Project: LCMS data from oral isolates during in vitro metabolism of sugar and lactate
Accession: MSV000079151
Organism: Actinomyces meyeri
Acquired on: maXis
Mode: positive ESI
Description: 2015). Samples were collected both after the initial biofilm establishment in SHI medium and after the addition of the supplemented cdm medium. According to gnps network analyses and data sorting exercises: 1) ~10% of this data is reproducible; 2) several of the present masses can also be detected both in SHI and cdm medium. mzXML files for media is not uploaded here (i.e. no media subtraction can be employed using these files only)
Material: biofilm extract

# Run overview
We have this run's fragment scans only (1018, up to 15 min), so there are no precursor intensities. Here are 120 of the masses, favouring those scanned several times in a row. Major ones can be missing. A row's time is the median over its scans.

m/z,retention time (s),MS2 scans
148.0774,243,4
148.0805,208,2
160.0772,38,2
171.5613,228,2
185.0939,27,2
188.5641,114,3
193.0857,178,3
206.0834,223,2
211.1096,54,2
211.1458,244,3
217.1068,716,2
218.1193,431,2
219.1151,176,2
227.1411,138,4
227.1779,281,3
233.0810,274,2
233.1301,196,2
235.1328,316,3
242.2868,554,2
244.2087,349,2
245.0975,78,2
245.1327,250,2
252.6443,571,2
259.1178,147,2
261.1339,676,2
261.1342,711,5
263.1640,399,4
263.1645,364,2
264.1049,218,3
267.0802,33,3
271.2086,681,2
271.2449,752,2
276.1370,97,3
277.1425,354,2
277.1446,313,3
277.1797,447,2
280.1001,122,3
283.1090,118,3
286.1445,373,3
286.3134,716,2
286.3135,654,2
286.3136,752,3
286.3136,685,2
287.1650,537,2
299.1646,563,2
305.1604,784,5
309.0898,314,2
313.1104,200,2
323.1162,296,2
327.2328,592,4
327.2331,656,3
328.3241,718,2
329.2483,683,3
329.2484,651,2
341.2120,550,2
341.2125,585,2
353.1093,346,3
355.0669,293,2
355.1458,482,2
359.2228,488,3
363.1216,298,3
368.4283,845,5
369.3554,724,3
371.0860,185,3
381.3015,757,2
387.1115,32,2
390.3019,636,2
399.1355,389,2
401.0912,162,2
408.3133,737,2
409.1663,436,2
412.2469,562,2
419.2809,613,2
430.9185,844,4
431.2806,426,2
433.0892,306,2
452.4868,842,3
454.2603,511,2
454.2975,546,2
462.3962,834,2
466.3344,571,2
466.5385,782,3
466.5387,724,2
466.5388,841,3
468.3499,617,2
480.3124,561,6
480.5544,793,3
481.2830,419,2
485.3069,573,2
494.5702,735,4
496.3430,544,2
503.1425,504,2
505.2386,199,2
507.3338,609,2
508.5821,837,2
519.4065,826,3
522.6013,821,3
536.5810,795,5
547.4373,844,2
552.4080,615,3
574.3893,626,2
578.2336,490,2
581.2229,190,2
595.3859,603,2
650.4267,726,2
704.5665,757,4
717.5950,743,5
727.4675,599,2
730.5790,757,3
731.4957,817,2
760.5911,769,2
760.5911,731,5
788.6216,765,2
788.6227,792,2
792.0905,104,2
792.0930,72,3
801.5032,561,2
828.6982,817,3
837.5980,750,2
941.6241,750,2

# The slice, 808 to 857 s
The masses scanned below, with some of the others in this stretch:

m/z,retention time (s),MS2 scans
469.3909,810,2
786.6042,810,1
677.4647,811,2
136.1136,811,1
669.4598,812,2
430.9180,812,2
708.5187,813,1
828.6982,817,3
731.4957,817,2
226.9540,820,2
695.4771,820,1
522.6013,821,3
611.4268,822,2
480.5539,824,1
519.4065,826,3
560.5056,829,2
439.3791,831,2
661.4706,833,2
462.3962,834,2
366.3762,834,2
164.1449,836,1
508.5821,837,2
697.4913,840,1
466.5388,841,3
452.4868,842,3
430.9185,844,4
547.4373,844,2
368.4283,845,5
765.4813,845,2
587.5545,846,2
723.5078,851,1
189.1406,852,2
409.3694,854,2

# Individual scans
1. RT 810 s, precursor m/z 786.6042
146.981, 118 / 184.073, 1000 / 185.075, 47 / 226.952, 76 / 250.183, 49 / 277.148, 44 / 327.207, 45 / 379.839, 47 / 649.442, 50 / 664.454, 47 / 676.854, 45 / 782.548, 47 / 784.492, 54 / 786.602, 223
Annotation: Tentative composition C44H85NO8P+. Likely class: Glycerophospholipids.

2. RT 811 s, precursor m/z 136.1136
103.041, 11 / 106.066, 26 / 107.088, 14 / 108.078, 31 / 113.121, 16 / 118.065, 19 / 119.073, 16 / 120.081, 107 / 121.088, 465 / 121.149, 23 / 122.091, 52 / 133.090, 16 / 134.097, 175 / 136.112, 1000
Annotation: Ion formula C9H14N+; adduct and structure open. Likely class: Pyridines and derivatives.
Fragment ions: 136.112: precursor; 120.081: C8H10N+; 106.066: C7H8N+

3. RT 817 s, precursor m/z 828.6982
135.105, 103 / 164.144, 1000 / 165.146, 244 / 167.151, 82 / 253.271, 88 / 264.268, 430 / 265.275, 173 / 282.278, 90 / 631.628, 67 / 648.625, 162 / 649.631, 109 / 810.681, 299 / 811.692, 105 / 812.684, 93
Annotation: Likely the lipid HexCer 42:1;O3 (C48H93NO9, [M+H]+).
Fragment ions: 810.681: C48H92NO8+; 649.631: C46H81O+; 648.625: C42H82NO3+; 282.278: C18H36NO+; 264.268: C18H34N+; 164.144: C11H18N+

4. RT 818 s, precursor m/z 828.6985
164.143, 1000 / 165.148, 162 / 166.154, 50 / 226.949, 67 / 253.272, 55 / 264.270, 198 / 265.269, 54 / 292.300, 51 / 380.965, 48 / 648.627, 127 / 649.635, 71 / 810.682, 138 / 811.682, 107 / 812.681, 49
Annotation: Tentative composition C48H94NO9+.
Fragment ions: 810.682: C48H92NO8+; 648.627: C42H82NO3+; 292.300: C20H38N+; 264.270: C18H34N+; 164.143: C11H18N+

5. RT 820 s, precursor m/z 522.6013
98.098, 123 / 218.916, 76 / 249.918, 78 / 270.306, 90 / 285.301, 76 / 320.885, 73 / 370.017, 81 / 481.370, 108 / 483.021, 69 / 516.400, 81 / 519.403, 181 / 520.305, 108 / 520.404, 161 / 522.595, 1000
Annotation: Tentative composition C36H76N+. A better scan would help confirm this.

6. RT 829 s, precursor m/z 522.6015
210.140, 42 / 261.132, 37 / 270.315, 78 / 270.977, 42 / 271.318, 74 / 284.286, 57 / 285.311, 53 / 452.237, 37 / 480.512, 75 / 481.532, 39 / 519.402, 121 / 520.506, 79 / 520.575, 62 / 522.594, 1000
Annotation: Tentative composition C36H76N+. A better scan would help confirm this.

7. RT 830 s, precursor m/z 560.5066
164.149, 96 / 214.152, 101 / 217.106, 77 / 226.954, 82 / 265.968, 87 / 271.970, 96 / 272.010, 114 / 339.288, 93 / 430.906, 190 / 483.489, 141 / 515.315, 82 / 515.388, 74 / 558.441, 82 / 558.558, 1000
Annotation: Ion formula C34H67NNaO3+; adduct and structure open. Another ion of the same compound would help confirm this.

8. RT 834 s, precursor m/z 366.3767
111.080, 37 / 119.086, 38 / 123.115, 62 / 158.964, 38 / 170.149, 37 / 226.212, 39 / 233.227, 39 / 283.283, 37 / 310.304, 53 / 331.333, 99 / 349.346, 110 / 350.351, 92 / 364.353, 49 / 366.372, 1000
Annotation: Ion formula C24H48NO+; adduct and structure open. A better scan would help confirm this.

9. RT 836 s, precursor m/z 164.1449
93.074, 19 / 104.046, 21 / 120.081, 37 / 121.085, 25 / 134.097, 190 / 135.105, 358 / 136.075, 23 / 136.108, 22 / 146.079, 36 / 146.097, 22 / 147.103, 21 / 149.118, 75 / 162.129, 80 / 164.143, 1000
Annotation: C11H18N+; most likely C11H17N as [M+H]+. No structure assigned. Likely class: Pyridines and derivatives.
Fragment ions: 164.143: precursor; 134.097: C9H12N+; 120.081: C8H10N+

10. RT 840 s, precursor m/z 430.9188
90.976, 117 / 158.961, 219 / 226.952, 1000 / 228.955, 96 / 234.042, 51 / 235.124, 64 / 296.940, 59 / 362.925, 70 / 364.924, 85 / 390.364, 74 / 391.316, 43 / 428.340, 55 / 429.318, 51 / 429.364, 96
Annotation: Reads as inorganic or metal-containing ion.

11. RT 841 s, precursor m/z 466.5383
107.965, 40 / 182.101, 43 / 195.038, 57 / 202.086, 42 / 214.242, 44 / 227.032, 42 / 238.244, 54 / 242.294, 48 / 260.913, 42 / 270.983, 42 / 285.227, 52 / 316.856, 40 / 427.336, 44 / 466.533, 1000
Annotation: Tentative composition C32H68N+. A better scan would help confirm this.

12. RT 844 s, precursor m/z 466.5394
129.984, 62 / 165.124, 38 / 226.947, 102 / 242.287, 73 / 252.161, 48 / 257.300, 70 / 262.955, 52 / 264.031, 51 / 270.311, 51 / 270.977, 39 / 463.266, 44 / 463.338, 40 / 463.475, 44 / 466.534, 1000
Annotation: Tentative composition C32H68N+. A better scan would help confirm this.

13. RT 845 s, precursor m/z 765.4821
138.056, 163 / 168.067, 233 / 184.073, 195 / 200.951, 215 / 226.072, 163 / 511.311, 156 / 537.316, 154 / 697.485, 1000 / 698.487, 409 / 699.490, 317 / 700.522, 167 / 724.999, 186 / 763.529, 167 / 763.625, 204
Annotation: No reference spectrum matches. Formula: undetermined.

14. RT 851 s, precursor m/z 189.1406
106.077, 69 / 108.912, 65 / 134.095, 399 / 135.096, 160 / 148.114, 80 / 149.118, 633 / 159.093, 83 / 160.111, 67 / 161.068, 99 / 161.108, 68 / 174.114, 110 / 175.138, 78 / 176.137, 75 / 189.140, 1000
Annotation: C12H17N2+; most likely C12H16N2 as [M+H]+. No structure assigned.
Fragment ions: 189.140: precursor; 161.108: C10H13N2+; 160.111: C11H14N+; 159.093: C10H11N2+; 134.095: C9H12N+

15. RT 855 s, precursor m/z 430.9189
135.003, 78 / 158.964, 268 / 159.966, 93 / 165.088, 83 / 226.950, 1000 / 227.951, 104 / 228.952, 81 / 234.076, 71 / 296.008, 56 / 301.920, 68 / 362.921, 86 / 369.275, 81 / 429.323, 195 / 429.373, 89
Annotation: Reads as inorganic or metal-containing ion.

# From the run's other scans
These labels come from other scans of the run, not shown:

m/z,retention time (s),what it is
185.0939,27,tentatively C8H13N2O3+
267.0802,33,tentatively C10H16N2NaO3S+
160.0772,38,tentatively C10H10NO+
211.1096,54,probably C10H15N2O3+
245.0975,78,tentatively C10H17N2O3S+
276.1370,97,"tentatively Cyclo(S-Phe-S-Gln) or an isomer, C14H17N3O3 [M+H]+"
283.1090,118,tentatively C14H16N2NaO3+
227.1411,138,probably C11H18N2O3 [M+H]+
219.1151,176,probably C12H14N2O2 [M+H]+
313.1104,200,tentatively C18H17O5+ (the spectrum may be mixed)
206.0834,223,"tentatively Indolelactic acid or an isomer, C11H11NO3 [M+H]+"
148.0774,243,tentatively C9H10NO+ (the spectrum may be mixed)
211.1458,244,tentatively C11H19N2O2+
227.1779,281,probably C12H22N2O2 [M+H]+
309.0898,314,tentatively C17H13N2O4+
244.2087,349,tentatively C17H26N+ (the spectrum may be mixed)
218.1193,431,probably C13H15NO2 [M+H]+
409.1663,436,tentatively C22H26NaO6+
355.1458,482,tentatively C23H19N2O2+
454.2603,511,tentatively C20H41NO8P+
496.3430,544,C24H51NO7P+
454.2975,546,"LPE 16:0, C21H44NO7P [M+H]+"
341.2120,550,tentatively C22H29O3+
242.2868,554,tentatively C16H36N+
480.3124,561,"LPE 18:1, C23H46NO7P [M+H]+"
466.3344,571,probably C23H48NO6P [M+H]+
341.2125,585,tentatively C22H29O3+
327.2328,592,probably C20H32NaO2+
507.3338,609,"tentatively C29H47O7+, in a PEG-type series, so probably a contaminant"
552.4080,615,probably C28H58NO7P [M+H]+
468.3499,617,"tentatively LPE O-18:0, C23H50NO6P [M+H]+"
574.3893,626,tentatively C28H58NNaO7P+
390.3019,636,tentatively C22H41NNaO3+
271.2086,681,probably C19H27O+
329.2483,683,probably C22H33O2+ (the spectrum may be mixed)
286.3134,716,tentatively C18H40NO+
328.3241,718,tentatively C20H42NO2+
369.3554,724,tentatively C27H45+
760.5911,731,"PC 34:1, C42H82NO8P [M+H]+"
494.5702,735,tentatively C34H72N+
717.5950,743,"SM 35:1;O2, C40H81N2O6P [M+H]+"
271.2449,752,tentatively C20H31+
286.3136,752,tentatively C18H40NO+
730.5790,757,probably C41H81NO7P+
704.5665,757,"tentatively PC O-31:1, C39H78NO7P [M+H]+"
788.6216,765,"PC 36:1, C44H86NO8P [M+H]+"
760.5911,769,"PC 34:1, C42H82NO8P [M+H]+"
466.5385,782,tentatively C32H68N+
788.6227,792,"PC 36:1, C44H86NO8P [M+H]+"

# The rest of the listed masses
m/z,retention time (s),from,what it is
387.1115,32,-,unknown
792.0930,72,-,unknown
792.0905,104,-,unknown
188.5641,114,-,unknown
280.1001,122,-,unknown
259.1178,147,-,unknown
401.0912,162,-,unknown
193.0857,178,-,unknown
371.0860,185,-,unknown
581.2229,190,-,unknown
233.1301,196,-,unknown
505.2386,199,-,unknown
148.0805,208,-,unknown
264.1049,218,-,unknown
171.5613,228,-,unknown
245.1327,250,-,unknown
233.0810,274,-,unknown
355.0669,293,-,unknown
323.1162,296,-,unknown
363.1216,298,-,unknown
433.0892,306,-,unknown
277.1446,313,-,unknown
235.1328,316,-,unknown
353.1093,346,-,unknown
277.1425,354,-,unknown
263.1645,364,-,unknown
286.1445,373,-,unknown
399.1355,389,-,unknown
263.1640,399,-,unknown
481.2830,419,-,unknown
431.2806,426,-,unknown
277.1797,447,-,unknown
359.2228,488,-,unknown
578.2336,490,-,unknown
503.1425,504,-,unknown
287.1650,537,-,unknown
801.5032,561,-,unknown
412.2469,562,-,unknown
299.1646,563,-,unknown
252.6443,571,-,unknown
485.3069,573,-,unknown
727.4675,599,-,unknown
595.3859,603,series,"probably an ethoxylated polymer, one of a series with steps of C2H4O"
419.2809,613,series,"probably an ethoxylated polymer, one of a series with steps of C2H4O"
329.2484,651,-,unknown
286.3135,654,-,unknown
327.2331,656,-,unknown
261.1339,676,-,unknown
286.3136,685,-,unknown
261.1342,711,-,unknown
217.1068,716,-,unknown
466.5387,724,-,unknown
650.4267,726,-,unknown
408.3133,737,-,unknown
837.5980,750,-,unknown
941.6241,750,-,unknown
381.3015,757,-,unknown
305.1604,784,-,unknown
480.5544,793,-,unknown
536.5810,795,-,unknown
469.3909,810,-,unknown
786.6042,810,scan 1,tentatively C44H85NO8P+
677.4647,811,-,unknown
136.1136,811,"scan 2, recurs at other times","C9H14N+ (perhaps background, or a peak's tail)"
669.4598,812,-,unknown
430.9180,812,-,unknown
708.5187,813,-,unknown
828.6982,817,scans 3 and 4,"likely HexCer 42:1;O3, C48H93NO9 [M+H]+"
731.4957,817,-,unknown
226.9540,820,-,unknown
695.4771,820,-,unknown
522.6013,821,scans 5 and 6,tentatively C36H76N+
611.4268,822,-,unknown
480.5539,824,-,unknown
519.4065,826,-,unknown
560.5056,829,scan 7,probably C34H67NNaO3+
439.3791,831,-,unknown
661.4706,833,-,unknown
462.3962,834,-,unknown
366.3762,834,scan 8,probably C24H48NO+
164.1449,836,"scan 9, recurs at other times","probably C11H17N [M+H]+ (perhaps background, or a peak's tail)"
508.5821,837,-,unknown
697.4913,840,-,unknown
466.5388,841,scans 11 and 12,tentatively C32H68N+
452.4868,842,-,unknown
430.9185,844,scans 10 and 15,probably an inorganic or metal-containing ion
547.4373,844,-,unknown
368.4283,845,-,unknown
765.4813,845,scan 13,unknown
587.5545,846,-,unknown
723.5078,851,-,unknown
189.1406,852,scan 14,probably C12H16N2 [M+H]+
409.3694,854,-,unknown